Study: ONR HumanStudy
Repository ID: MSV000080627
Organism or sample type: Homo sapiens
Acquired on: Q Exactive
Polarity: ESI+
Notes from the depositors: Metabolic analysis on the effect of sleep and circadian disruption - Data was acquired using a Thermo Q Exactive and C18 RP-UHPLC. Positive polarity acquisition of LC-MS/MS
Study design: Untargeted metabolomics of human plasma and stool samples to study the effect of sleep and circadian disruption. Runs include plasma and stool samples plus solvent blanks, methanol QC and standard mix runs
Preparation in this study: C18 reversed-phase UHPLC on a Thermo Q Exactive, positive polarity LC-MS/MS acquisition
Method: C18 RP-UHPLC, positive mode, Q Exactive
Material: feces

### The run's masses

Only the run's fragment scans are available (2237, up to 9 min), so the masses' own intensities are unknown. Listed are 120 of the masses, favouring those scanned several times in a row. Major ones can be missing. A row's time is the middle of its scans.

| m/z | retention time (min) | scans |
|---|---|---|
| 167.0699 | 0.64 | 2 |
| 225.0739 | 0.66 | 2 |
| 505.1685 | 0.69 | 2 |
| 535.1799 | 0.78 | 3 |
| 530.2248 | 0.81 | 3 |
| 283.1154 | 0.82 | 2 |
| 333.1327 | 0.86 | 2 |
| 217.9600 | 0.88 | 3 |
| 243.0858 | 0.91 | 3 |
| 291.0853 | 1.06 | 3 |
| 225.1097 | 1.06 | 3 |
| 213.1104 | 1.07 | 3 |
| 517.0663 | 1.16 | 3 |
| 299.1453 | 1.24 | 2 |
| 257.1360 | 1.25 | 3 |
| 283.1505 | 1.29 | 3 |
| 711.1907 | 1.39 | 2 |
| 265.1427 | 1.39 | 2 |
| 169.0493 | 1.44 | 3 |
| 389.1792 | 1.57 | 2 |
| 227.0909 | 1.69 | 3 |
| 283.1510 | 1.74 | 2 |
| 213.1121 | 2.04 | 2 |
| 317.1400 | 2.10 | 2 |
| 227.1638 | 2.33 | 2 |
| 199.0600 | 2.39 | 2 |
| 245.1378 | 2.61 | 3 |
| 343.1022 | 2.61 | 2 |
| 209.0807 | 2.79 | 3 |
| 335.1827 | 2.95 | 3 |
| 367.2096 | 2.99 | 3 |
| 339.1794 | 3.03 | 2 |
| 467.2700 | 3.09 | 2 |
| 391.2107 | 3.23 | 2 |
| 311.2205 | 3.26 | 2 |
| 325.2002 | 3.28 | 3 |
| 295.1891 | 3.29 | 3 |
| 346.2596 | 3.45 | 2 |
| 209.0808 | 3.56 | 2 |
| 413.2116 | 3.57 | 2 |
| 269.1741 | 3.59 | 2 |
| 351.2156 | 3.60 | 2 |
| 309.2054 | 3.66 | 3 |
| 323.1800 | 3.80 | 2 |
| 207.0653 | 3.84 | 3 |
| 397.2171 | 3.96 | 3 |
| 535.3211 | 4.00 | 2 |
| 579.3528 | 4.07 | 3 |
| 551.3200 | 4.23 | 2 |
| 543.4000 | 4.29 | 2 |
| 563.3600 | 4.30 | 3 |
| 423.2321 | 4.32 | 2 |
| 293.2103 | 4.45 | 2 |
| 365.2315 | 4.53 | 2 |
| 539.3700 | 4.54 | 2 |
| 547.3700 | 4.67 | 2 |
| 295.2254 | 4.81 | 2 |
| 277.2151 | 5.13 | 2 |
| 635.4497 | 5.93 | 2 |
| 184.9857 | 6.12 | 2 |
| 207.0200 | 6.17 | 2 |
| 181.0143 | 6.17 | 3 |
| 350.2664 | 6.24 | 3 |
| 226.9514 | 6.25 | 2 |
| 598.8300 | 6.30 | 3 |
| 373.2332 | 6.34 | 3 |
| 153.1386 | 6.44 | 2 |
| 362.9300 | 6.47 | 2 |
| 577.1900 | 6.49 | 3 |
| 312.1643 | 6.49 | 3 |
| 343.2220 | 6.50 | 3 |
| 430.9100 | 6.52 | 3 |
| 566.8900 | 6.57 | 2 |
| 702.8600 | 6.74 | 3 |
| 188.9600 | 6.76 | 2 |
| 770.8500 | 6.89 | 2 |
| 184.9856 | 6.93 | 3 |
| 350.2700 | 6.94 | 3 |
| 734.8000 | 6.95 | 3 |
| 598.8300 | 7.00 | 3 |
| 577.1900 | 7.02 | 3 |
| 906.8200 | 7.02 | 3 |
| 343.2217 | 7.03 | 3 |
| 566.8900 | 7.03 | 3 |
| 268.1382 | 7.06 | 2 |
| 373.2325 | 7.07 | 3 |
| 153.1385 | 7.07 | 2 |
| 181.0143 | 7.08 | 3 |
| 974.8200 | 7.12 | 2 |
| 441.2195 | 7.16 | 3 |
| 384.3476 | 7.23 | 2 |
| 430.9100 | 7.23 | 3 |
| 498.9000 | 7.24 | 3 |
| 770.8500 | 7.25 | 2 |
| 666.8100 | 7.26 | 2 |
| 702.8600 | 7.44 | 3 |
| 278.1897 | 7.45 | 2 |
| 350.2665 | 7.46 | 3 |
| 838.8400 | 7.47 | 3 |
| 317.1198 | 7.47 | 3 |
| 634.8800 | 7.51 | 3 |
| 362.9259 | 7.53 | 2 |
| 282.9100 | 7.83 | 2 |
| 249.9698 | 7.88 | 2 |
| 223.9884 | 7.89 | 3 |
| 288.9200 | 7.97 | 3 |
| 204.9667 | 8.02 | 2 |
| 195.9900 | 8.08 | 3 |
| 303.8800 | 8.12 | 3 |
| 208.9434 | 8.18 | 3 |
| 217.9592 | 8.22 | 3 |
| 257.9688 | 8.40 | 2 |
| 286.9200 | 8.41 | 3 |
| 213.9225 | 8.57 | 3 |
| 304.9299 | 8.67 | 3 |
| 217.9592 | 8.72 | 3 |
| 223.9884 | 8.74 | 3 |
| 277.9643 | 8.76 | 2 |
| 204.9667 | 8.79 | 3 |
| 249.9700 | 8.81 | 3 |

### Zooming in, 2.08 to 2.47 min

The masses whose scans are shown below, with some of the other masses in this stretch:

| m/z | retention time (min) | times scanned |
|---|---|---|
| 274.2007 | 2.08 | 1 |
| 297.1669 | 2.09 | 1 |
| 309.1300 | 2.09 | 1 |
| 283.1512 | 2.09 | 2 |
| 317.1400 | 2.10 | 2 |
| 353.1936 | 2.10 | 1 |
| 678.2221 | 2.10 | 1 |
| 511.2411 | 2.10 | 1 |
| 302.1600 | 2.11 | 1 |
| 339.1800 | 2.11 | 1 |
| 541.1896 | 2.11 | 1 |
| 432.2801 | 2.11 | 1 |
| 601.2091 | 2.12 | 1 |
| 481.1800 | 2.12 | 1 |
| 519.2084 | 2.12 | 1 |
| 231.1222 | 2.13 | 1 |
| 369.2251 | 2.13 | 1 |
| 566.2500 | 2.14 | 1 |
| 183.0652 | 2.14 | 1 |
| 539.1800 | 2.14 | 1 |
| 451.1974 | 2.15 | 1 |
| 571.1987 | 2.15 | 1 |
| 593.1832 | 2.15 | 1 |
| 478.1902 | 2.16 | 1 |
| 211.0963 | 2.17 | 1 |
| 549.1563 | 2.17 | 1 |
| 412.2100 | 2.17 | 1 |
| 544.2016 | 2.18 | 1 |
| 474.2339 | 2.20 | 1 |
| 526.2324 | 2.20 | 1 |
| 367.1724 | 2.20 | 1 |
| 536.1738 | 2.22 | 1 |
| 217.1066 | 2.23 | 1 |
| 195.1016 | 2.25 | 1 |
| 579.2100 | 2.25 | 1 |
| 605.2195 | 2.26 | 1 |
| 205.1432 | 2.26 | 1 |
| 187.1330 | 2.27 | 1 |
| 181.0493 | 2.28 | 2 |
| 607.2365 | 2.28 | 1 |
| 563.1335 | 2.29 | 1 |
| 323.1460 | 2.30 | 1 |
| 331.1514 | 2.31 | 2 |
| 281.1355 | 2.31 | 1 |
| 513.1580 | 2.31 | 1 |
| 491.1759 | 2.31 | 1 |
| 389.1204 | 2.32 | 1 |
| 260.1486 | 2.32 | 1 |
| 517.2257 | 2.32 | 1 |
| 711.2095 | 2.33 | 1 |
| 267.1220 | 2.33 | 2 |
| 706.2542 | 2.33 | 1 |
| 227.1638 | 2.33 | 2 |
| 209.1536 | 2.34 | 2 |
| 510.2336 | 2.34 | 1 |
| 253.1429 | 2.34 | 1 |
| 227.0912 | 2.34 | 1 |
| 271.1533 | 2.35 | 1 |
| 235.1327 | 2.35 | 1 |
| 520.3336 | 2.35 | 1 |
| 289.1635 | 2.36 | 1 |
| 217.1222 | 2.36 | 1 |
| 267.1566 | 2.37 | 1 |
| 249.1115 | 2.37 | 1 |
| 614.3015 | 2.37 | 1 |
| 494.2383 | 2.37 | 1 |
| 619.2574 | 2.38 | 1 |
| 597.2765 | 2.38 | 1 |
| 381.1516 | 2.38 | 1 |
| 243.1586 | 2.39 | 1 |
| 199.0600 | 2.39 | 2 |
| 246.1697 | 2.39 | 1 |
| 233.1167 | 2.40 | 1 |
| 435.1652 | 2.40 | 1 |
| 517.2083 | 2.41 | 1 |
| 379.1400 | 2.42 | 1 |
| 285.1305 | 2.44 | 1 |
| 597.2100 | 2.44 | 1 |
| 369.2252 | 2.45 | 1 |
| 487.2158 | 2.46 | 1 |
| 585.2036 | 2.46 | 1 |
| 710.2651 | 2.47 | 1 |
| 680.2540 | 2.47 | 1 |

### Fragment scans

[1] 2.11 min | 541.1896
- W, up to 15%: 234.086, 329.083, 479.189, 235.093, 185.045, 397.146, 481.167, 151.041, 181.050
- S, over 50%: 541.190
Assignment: C23H34NaO13+; most likely C23H34O13 as [M+Na]+. No structure assigned. Confidence 0.96.
Possible structures for C23H34O13 [M+Na]+ (probability): 0.21 COc1cc(CCCO)cc(OC)c1OC1OC(COC(=O)CC(C)(O)CC(=O)O)C(O)C(O)C1O (in silico) | 0.79 none of these
Assigned peaks: 541.190 C23H34NaO13+ precursor | 481.167 C21H30NaO11+ (C2H4O2 lost) | 479.189 C22H32NaO10+ (CH2O3 lost) | 329.083 C12H18NaO9+ | 235.093 C11H16NaO4+ | 185.045 C8H9O5+ | 181.050 C9H9O4+

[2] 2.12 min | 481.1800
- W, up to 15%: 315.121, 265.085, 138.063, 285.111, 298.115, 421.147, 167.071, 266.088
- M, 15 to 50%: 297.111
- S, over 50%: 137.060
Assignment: Ion formula probably C27H29O8+. A better scan would help confirm this. Confidence 0.76.
Assigned peaks: 315.121 C18H19O5+ | 297.111 C18H17O4+ | 285.111 C17H17O4+ | 265.085 C17H13O3+ | 137.060 C8H9O2+

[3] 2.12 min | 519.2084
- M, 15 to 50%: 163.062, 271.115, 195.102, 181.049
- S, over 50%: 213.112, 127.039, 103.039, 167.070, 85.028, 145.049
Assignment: Elutes with scan 1, and the two masses fit one molecule, C23H34O13, as [M+Na]+ there and [M+H]+ here. The ion is then C23H35O13+.
Assigned peaks: 271.115 C13H19O6+ | 213.112 C11H17O4+ | 195.102 C11H15O3+ | 181.049 C9H9O4+ | 167.070 C9H11O3+ | 145.049 C6H9O4+ | 127.039 C6H7O3+ | 103.039 C4H7O3+ | 85.028 C4H5O2+

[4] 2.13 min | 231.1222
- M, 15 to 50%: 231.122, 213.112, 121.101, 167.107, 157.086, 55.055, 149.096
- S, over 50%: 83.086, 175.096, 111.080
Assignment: Composition C11H19O5+; not identified further. Confidence 1.00.
Assigned peaks: 231.122 C11H19O5+ precursor | 213.112 C11H17O4+ (H2O lost) | 175.096 C8H15O4+ (C3H4O lost) | 167.107 C10H15O2+ (CH2O2 + H2O lost) | 157.086 C8H13O3+ (C3H6O2 lost) | 149.096 C10H13O+ | 121.101 C9H13+ | 111.080 C7H11O+ | 83.086 C6H11+ | 55.055 C4H7+

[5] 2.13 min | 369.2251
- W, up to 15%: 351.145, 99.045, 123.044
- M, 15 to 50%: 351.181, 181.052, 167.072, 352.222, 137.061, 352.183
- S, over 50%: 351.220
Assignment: No formula scored well. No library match.

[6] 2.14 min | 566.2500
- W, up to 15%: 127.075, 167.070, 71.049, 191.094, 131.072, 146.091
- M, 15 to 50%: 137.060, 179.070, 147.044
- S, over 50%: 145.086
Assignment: C24H40NO14+; most likely C24H36O14 as [M+NH4]+. No structure assigned. Confidence 0.98.
Assigned peaks: 179.070 C10H11O3+ | 167.070 C9H11O3+ | 147.044 C9H7O2+ | 145.086 C7H13O3+ | 137.060 C8H9O2+ | 131.072 C6H11O3+ | 127.075 C7H11O2+ | 71.049 C4H7O+

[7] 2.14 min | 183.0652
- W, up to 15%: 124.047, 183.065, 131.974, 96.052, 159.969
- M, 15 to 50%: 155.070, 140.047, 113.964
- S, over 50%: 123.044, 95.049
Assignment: C9H11O4+; most likely C9H10O4 as [M+H]+. No structure assigned. Confidence 0.97.
Possible structures for C9H10O4 [M+H]+ (probability): 0.14 Syringaldehyde, COc1cc(C=O)cc(OC)c1O | 0.03 5-hydroxy-2,4-dimethoxybenzaldehyde, COc1cc(OC)c(C=O)cc1O | 0.03 4-hydroxy-2,5-dimethoxybenzaldehyde, COc1cc(C=O)c(OC)cc1O | 0.80 none of these
Assigned peaks: 183.065 C9H11O4+ precursor | 155.070 C8H11O3+ (CO lost) | 123.044 C7H7O2+ (C2H4O2 lost) | 95.049 C6H7O+ (C3H4O3 lost)

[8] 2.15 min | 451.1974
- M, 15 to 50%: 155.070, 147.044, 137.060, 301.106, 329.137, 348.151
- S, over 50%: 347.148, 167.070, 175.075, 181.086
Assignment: C23H31O9+; most likely C23H30O9 as [M+H]+. No structure assigned. Confidence 0.92.
Assigned peaks: 347.148 C19H23O6+ | 329.137 C19H21O5+ | 301.106 C17H17O5+ | 181.086 C10H13O3+ | 175.075 C11H11O2+ | 167.070 C9H11O3+ | 155.070 C8H11O3+ | 147.044 C9H7O2+ | 137.060 C8H9O2+

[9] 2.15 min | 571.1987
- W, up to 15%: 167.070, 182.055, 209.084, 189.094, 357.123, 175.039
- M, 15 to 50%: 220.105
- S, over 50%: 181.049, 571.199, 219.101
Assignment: C24H36NaO14+; most likely C24H36O14 as [M+Na]+. No structure assigned. Another ion of the same compound would help confirm this. Confidence 0.91.
Assigned peaks: 571.199 C24H36NaO14+ precursor | 219.101 C13H15O3+ | 181.049 C9H9O4+ | 175.039 C10H7O3+ | 167.070 C9H11O3+

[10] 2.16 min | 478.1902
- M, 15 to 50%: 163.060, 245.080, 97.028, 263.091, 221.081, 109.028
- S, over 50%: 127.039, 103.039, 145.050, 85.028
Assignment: C20H32NO12+; most likely C20H28O12 as [M+NH4]+. No structure assigned. Confidence 0.96.
Assigned peaks: 245.080 C14H13O4+ | 221.081 C12H13O4+ | 163.060 C6H11O5+ | 145.050 C6H9O4+ | 127.039 C6H7O3+ | 109.028 C6H5O2+ | 103.039 C4H7O3+ | 97.028 C5H5O2+ | 85.028 C4H5O2+

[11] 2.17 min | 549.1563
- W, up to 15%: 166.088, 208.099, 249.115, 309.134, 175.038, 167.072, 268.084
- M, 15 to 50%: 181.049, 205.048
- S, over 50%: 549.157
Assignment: C24H30NaO13+; most likely C24H30O13 as [M+Na]+. No structure assigned. Confidence 0.93. Class: Tannins. Another ion of the same compound would help confirm this.
Assigned peaks: 549.157 C24H30NaO13+ precursor | 309.134 C16H21O6+ | 181.049 C9H9O4+ | 175.038 C10H7O3+

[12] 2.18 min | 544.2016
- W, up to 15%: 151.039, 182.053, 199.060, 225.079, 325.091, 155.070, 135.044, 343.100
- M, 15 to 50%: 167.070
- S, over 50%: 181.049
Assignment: Elutes with scan 11, and the two masses fit one molecule, C24H30O13, as [M+Na]+ there and [M+NH4]+ here. So this ion is probably C24H34NO13+.
Possible structures for C24H30O13 [M+NH4]+ (probability): 0.18 COc1cc(C(=O)OCC2OC(Oc3c(OC)cc(CO)cc3OC)C(O)C(O)C2O)cc(OC)c1O (in silico) | 0.03 COc1cc(COC2OC(COC(=O)c3cc(OC)c(O)c(OC)c3)C(O)C(O)C2O)cc(OC)c1O (in silico) | 0.79 none of these
Assigned peaks: 343.100 C15H19O9+ | 325.091 C15H17O8+ | 199.060 C9H11O5+ | 181.049 C9H9O4+ | 167.070 C9H11O3+ | 155.070 C8H11O3+ | 151.039 C8H7O3+ | 135.044 C8H7O2+

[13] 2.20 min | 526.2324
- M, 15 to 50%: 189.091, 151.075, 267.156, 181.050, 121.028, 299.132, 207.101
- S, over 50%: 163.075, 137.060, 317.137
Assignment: C25H36NO11+; most likely C25H32O11 as [M+NH4]+. No structure assigned. Confidence 0.95.
Possible structures for C25H32O11 [M+NH4]+ (probability): 0.07 4,7'-Epoxy-3'-methoxy-4',5,9,9'-lignanetetrol 9'-glucoside, COc1cc(C2Oc3c(O)cc(CCCO)cc3C2COC2OC(CO)C(O)C(O)C2O)ccc1O | 0.04 COc1cc(CCCO)cc2c1OC(c1ccc(O)c(O)c1)C2COC1OC(CO)C(O)C(O)C1O (in silico) | 0.04 COc1cc(C2Oc3cc(CCCO)c(OC4OC(CO)C(O)C(O)C4O)cc3C2CO)ccc1O | 0.85 none of these
Assigned peaks: 317.137 C18H21O5+ | 299.132 C11H23O9+ | 207.101 C12H15O3+ | 189.091 C12H13O2+ | 181.050 C9H9O4+ | 163.075 C10H11O2+ | 151.075 C9H11O2+ | 137.060 C8H9O2+ | 121.028 C7H5O2+

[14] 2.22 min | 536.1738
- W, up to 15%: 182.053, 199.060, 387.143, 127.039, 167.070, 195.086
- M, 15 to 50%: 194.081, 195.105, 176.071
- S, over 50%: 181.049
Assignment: Composition C25H30NO12+; not identified further. Confidence 0.98.
Assigned peaks: 387.143 C21H23O7+ | 199.060 C9H11O5+ | 194.081 C10H12NO3+ | 181.049 C9H9O4+ | 176.071 C10H10NO2+ | 167.070 C9H11O3+ | 127.039 C6H7O3+

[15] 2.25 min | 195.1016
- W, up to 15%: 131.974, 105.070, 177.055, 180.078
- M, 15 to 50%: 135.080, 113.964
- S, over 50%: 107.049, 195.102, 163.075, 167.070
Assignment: Composition C11H15O3+; not identified further. Confidence 1.00.
Possible structures for C11H14O3 [M+H]+ (probability): 0.15 2,6-Dimethoxy-4-(1-propenyl)phenol, CC=Cc1cc(OC)c(O)c(OC)c1 | 0.85 none of these
Assigned peaks: 195.102 C11H15O3+ precursor | 167.070 C9H11O3+ (C2H4 lost) | 163.075 C10H11O2+ (CH4O lost) | 135.080 C9H11O+ (C2H4O2 lost) | 107.049 C7H7O+ (C4H8O2 lost) | 105.070 C8H9+ (C3H6O3 lost)

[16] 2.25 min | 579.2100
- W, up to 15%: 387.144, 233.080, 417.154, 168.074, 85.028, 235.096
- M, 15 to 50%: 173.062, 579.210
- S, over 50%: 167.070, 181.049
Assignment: Composition C28H35O13+; not identified further. Confidence 1.00. Class: Lignan glycosides.
Possible structures for C28H36O14 [M+H-H2O]+ (probability): 0.15 COc1cc(C2OCC3(OC4OC(CO)C(O)C(O)C4O)C(c4cc(OC)c(O)c(OC)c4)OCC23)cc(OC)c1O | 0.85 none of these
Assigned peaks: 579.210 C28H35O13+ precursor | 417.154 C22H25O8+ | 387.144 C21H23O7+ | 235.096 C13H15O4+ | 233.080 C13H13O4+ | 181.049 C9H9O4+ | 167.070 C9H11O3+ | 85.028 C4H5O2+

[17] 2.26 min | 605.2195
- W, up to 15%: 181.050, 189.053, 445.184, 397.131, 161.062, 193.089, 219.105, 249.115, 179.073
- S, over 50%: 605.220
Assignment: C28H38NaO13+; most likely C28H38O13 as [M+Na]+. No structure assigned. Confidence 0.95.
Assigned peaks: 605.220 C28H38NaO13+ precursor | 181.050 C9H9O4+

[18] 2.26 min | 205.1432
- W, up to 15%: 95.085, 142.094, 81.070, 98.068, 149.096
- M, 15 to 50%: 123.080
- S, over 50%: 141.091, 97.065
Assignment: C10H21O4+; most likely C10H20O4 as [M+H]+. No structure assigned. Confidence 0.99.
Assigned peaks: 141.091 C8H13O2+ | 97.065 C6H9O+ | 95.085 C7H11+ | 81.070 C6H9+

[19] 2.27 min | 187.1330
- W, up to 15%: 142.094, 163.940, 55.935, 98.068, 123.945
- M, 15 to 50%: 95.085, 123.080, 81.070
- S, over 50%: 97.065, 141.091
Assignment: Appears at about the same time as scan 18, and the two masses fit one molecule, C10H20O4, as [M+H]+ there and [M+H-H2O]+ here. That would make the ion C10H19O3+.
Possible structures for C10H18O3 [M+H]+ (probability): 0.09 ethyl 3-(oxan-3-yl)propanoate, CCOC(=O)CCC1CCCOC1 | 0.04 ethyl 2-(2-methyloxan-4-yl)acetate, CCOC(=O)CC1CCOC(C)C1 | 0.87 none of these
Assigned peaks: 141.091 C8H13O2+ (C2H6O lost) | 97.065 C6H9O+ (C4H10O2 lost) | 95.085 C7H11+ (C3H8O3 lost) | 81.070 C6H9+

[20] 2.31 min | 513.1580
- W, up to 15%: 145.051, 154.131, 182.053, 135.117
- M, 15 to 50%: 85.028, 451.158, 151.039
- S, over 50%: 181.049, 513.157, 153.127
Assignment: C21H30NaO13+; most likely C21H30O13 as [M+Na]+. No structure assigned. Confidence 0.93. Class: Saccharolipids. Another ion of the same compound would help confirm this.
Assigned peaks: 513.157 C21H30NaO13+ precursor | 451.158 C20H28NaO10+ (CH2O3 lost) | 181.049 C9H9O4+ | 153.127 C10H17O+ | 151.039 C8H7O3+ | 135.117 C10H15+ | 85.028 C4H5O2+

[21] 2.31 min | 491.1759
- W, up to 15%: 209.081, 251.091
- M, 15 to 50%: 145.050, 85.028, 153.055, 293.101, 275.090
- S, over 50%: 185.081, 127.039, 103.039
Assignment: Appears at about the same time as scan 20, and the two masses fit one molecule, C21H30O13, as [M+Na]+ there and [M+H]+ here. So this ion is probably C21H31O13+.
Possible structures for C21H30O13 [M+H]+ (probability): 0.21 COc1cc(OC2OC(COC(=O)CC(C)(O)CC(=O)O)C(O)C(O)C2O)cc(OC)c1OC (in silico) | 0.79 none of these
Assigned peaks: 293.101 C15H17O6+ | 251.091 C13H15O5+ | 209.081 C11H13O4+ | 185.081 C9H13O4+ | 153.055 C8H9O3+ | 145.050 C6H9O4+ | 127.039 C6H7O3+ | 103.039 C4H7O3+ | 85.028 C4H5O2+

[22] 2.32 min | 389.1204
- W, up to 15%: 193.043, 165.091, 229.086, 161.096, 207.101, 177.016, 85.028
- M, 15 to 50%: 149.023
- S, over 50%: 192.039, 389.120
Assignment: C18H22NaO8+; most likely C18H22O8 as [M+Na]+. No structure assigned. Confidence 0.94.
Assigned peaks: 389.120 C18H22NaO8+ precursor | 177.016 C7H6NaO4+ | 165.091 C10H13O2+ | 161.096 C11H13O+ | 149.023 C8H5O3+ | 85.028 C4H5O2+

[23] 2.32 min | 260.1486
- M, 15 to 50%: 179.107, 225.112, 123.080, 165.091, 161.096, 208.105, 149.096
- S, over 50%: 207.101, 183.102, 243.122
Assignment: C12H22NO5+; most likely C12H18O5 as [M+NH4]+. No structure assigned. Confidence 0.98.
Assigned peaks: 243.122 C12H19O5+ (NH3 lost) | 225.112 C12H17O4+ (H2O + NH3 lost) | 207.101 C12H15O3+ (2 H2O + NH3 lost) | 183.102 C10H15O3+ (C2H7NO2 lost) | 179.107 C11H15O2+ | 165.091 C10H13O2+ | 161.096 C11H13O+ | 149.096 C10H13O+

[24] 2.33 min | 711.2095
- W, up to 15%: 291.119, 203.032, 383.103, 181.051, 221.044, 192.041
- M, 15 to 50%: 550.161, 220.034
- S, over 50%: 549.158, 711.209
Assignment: C30H40NaO18+; most likely C30H40O18 as [M+Na]+. No structure assigned. Confidence 0.99.
Possible structures for C30H40O18 [M+Na]+ (probability): 0.19 COc1cc(C(=O)OCC2OC(Oc3c(OC)cc(CO)cc3OC)C(O)C(O)C2O)cc(OC)c1OC1OC(CO)C(O)C(O)C1O (in silico) | 0.03 COc1cc(OC2OC(COC(=O)c3cc(OC)c(OC4OC(CO)C(O)C(O)C4O)c(OC)c3)C(O)C(O)C2O)cc(OC)c1OC (in silico) | 0.78 none of these
Assigned peaks: 711.209 C30H40NaO18+ precursor | 549.158 C24H30NaO13+

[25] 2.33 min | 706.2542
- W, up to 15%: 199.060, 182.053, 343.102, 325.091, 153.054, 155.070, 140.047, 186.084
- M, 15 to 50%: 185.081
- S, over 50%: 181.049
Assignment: Appears at about the same time as scan 24, and together they fit one molecule, C30H40O18, as [M+Na]+ there and [M+NH4]+ here. The ion is then C30H44NO18+.
Assigned peaks: 343.102 C15H19O9+ | 325.091 C15H17O8+ | 199.060 C9H11O5+ | 185.081 C9H13O4+ | 181.049 C9H9O4+ | 153.054 C8H9O3+

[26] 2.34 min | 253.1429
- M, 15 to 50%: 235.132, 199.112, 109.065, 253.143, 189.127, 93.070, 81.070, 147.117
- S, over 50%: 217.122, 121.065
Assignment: Composition C14H21O4+; not identified further. Confidence 1.00.
Assigned peaks: 253.143 C14H21O4+ precursor | 235.132 C14H19O3+ (H2O lost) | 217.122 C14H17O2+ (2 H2O lost) | 199.112 C14H15O+ (3 H2O lost) | 189.127 C13H17O+ (CH2O2 + H2O lost) | 147.117 C11H15+ | 121.065 C8H9O+ | 109.065 C7H9O+ | 93.070 C7H9+ | 81.070 C6H9+

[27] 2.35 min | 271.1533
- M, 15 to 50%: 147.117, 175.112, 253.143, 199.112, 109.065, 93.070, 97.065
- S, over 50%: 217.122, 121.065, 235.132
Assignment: Composition C14H23O5+; not identified further. Confidence 0.99.
Assigned peaks: 253.143 C14H21O4+ (H2O lost) | 235.132 C14H19O3+ (2 H2O lost) | 217.122 C14H17O2+ (3 H2O lost) | 199.112 C14H15O+ | 175.112 C12H15O+ | 147.117 C11H15+ | 121.065 C8H9O+ | 109.065 C7H9O+ | 97.065 C6H9O+ | 93.070 C7H9+

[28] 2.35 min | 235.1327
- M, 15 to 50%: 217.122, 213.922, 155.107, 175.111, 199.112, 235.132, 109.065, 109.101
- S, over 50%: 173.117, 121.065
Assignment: Composition C14H19O3+; not identified further. Confidence 1.00.
Assigned peaks: 235.132 C14H19O3+ precursor | 217.122 C14H17O2+ (H2O lost) | 199.112 C14H15O+ (2 H2O lost) | 175.111 C12H15O+ (C2H4O2 lost) | 155.107 C9H15O2+ (C5H4O lost) | 121.065 C8H9O+ | 109.101 C8H13+ | 109.065 C7H9O+

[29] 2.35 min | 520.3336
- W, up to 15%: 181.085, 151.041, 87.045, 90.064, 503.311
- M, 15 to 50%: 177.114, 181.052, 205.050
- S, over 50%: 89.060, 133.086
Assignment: Composition C22H50NO12+; not identified further. Confidence 0.98.
Assigned peaks: 205.050 C11H9O4+ | 181.085 C10H13O3+ | 133.086 C6H13O3+ | 89.060 C4H9O2+ | 87.045 C4H7O2+

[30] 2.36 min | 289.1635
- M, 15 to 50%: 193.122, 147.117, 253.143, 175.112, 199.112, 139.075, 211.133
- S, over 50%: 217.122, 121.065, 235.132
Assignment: C14H25O6+; most likely C14H24O6 as [M+H]+. No structure assigned. Confidence 0.99.
Possible structures for C14H24O6 [M+H]+ (probability): 0.30 3,10-dihydroxy-4,9-dimethyldodec-6-enedioic acid, CC(CC=CCC(C)C(O)CC(=O)O)C(O)CC(=O)O | 0.70 none of these
Assigned peaks: 253.143 C14H21O4+ (2 H2O lost) | 235.132 C14H19O3+ (3 H2O lost) | 217.122 C14H17O2+ | 211.133 C12H19O3+ (C2H6O3 lost) | 199.112 C14H15O+ | 193.122 C12H17O2+ | 175.112 C12H15O+ | 147.117 C11H15+ | 139.075 C8H11O2+ | 121.065 C8H9O+

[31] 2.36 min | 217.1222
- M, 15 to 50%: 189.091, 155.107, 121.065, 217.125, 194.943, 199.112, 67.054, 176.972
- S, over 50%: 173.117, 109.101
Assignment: Ion formula probably C14H17O2+. Confidence 0.63.
Assigned peaks: 199.112 C14H15O+ (H2O lost) | 189.091 C12H13O2+ (C2H4 lost) | 121.065 C8H9O+ (C6H8O lost) | 109.101 C8H13+ | 67.054 C5H7+

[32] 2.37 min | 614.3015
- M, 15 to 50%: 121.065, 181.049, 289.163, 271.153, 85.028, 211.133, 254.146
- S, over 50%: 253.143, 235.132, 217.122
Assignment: C26H48NO15+; most likely C26H44O15 as [M+NH4]+. No structure assigned. Confidence 0.99.
Assigned peaks: 289.163 C14H25O6+ | 271.153 C14H23O5+ | 253.143 C14H21O4+ | 235.132 C14H19O3+ | 217.122 C14H17O2+ | 211.133 C12H19O3+ | 181.049 C9H9O4+ | 121.065 C8H9O+ | 85.028 C4H5O2+

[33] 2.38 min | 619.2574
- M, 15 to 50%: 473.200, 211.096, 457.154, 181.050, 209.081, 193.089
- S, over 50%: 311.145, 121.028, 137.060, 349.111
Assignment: Comes out with scan 32, and together they fit one molecule, C26H44O15, as [M+NH4]+ there and [M+Na]+ here. The ion is then C26H44NaO15+.
Assigned peaks: 211.096 C11H15O4+ | 209.081 C11H13O4+ | 181.050 C9H9O4+ | 137.060 C8H9O2+ | 121.028 C7H5O2+

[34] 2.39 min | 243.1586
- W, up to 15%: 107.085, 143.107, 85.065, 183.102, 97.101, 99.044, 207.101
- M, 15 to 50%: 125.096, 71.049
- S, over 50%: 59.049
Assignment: Composition C13H23O4+; not identified further. Confidence 0.96.
Assigned peaks: 183.102 C10H15O3+ (C3H8O lost) | 143.107 C8H15O2+ | 107.085 C8H11+ | 99.044 C5H7O2+ | 97.101 C7H13+ | 85.065 C5H9O+ | 71.049 C4H7O+ | 59.049 C3H7O+

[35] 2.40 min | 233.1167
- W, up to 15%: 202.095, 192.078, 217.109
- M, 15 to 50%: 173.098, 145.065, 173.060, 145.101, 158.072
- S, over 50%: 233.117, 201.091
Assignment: Composition C14H17O3+; not identified further. Confidence 0.99.
Assigned peaks: 233.117 C14H17O3+ precursor | 201.091 C13H13O2+ (CH4O lost) | 173.060 C11H9O2+ (C3H8O lost) | 145.101 C11H13+ (C3H4O3 lost) | 145.065 C10H9O+ (C4H8O2 lost)

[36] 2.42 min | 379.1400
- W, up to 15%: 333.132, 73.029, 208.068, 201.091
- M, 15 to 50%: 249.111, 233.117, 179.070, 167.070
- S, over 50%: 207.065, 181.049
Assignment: C19H23O8+; most likely C19H22O8 as [M+H]+. No structure assigned. Confidence 0.92.
Possible structures for C19H22O8 [M+H]+ (probability): 0.18 COc1cc(C(=O)C(CO)c2cc(OC)c(O)c(OC)c2)cc(OC)c1O | 0.07 COc1cc(C(=O)C(CO)Oc2c(OC)cccc2OC)cc(OC)c1O | 0.75 none of these
Assigned peaks: 333.132 C18H21O6+ (CH2O2 lost) | 249.111 C14H17O4+ | 233.117 C14H17O3+ | 207.065 C11H11O4+ | 201.091 C13H13O2+ | 181.049 C9H9O4+ | 179.070 C10H11O3+ | 167.070 C9H11O3+ | 73.029 C3H5O2+

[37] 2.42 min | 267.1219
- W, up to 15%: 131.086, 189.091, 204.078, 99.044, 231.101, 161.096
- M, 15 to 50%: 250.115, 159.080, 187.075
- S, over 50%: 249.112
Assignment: Composition C14H19O5+; not identified further. Confidence 1.00.
Assigned peaks: 249.112 C14H17O4+ (H2O lost) | 231.101 C14H15O3+ (2 H2O lost) | 189.091 C12H13O2+ (C2H6O3 lost) | 187.075 C12H11O2+ | 161.096 C11H13O+ | 159.080 C11H11O+ | 131.086 C10H11+ | 99.044 C5H7O2+

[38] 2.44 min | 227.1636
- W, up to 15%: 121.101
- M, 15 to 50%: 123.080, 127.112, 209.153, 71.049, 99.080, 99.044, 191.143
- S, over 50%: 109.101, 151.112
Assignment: Composition C13H23O3+; not identified further. Confidence 1.00.
Assigned peaks: 209.153 C13H21O2+ (H2O lost) | 191.143 C13H19O+ (2 H2O lost) | 151.112 C10H15O+ (C3H8O2 lost) | 127.112 C8H15O+ | 121.101 C9H13+ | 109.101 C8H13+ | 99.080 C6H11O+ | 99.044 C5H7O2+ | 71.049 C4H7O+

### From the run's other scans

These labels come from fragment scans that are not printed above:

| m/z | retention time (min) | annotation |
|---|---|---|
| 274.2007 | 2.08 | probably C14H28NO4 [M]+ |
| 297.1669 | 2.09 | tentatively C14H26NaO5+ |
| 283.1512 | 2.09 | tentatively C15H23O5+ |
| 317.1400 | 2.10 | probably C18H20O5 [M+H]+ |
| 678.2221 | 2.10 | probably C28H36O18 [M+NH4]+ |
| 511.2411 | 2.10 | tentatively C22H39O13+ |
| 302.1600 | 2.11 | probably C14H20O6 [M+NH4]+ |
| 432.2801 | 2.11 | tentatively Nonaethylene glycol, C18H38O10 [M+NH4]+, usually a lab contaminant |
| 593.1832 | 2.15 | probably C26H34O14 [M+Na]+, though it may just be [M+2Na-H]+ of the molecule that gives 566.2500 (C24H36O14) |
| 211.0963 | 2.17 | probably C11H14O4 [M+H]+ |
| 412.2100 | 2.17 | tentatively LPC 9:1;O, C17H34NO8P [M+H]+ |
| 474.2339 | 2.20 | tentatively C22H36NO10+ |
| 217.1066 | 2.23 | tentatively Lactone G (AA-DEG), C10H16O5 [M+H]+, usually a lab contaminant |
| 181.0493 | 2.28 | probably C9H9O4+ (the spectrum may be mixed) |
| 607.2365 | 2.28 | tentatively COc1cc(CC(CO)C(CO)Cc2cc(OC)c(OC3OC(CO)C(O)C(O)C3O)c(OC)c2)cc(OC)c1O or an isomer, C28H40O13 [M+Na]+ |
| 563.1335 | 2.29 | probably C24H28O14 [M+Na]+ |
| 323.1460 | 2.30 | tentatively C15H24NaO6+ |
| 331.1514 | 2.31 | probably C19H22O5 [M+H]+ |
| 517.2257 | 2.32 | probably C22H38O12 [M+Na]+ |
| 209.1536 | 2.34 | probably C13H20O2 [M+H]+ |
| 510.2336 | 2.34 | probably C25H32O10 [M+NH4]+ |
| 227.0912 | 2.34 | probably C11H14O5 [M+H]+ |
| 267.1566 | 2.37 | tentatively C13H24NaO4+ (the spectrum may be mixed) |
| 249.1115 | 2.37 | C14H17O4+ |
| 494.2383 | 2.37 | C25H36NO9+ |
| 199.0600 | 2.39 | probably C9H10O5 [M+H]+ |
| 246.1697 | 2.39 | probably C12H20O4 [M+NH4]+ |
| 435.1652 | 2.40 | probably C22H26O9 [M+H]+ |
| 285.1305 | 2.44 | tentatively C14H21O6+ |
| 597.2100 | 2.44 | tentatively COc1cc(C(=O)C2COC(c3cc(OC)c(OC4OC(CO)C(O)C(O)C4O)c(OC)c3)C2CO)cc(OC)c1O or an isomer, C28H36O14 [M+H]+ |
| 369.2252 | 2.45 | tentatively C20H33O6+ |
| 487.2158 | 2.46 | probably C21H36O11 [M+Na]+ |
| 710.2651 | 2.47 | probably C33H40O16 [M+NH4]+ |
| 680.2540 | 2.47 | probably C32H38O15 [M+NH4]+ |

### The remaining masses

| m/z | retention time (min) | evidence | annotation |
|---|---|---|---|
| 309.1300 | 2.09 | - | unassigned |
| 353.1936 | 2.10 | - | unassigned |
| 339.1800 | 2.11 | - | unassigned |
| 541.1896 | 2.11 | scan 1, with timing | probably [M+Na]+ of the molecule that gives 519.2084 (C23H34O13) |
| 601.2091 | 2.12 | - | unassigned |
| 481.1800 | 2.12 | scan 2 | tentatively C27H29O8+ |
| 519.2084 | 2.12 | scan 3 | probably C23H34O13 [M+H]+ |
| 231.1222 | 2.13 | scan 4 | C11H19O5+ |
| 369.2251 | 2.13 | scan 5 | unassigned |
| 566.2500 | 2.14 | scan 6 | probably C24H36O14 [M+NH4]+ |
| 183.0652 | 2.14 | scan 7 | probably C9H10O4 [M+H]+ |
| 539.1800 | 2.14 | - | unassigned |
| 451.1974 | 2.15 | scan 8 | probably C23H30O9 [M+H]+ |
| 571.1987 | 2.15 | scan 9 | probably C24H36O14 [M+Na]+ |
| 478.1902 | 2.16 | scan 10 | probably C20H28O12 [M+NH4]+ |
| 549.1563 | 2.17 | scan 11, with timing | probably [M+Na]+ of the molecule that gives 544.2016 (C24H30O13) |
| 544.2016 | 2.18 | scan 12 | probably C24H30O13 [M+NH4]+ |
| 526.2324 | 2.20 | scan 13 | probably C25H32O11 [M+NH4]+ |
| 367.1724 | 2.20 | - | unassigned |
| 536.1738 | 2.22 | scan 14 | C25H30NO12+ |
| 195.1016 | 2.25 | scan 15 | C11H15O3+ |
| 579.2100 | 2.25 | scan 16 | C28H35O13+ |
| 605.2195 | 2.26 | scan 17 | probably C28H38O13 [M+Na]+ |
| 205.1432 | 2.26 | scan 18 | probably C10H20O4 [M+H]+ |
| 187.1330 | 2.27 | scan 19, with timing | probably [M+H-H2O]+ of the molecule that gives 205.1432 (C10H20O4) |
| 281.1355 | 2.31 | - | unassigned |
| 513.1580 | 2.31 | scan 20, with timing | probably [M+Na]+ of the molecule that gives 491.1759 (C21H30O13) |
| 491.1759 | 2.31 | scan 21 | probably C21H30O13 [M+H]+ |
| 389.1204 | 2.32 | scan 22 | probably C18H22O8 [M+Na]+ |
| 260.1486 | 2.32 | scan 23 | probably C12H18O5 [M+NH4]+ |
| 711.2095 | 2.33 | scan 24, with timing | probably [M+Na]+ of the molecule that gives 706.2542 (C30H40O18) |
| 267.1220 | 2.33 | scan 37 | C14H19O5+ |
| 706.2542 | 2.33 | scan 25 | probably C30H40O18 [M+NH4]+ |
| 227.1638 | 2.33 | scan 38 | C13H23O3+ |
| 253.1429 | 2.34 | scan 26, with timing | probably [M+H-2H2O]+ of the molecule that gives 289.1635 (C14H24O6) |
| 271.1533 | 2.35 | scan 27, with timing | probably [M+H-H2O]+ of the molecule that gives 289.1635 (C14H24O6) |
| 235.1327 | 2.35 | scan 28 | C14H19O3+ |
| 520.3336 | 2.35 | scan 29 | C22H50NO12+ |
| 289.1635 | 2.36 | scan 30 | probably C14H24O6 [M+H]+ |
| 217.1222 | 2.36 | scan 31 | tentatively C14H17O2+ |
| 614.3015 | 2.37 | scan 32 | probably C26H44O15 [M+NH4]+ |
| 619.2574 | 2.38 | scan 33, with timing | probably [M+Na]+ of the molecule that gives 614.3015 (C26H44O15) |
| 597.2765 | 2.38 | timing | probably [M+H]+ of the molecule that gives 614.3015 (C26H44O15) |
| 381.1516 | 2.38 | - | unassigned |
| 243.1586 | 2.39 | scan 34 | C13H23O4+ |
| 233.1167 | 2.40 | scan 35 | C14H17O3+ |
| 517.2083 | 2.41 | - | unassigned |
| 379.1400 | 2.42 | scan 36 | probably C19H22O8 [M+H]+ |
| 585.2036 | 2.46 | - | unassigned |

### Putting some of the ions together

- At 2.12 min, 2 masses probably come from one molecule, C23H34O13: 519.2084 [M+H]+ and 541.1896 [M+Na]+.
- At 2.18 min, 2 masses probably come from one molecule, C24H30O13: 544.2016 [M+NH4]+ and 549.1563 [M+Na]+.
- At 2.26 min, 2 masses probably come from one molecule, C10H20O4: 205.1432 [M+H]+ and 187.1330 [M+H-H2O]+.
- At 2.31 min, 2 masses probably come from one molecule, C21H30O13: 491.1759 [M+H]+ and 513.1580 [M+Na]+.
- At 2.33 min, 2 masses probably come from one molecule, C30H40O18: 706.2542 [M+NH4]+ and 711.2095 [M+Na]+.
- At 2.36 min, 3 masses probably come from one molecule, C14H24O6: 289.1635 [M+H]+, 271.1533 [M+H-H2O]+ and 253.1429 [M+H-2H2O]+.
- At 2.37 min, 3 masses probably come from one molecule, C26H44O15: 614.3015 [M+NH4]+, 597.2765 [M+H]+ and 619.2574 [M+Na]+.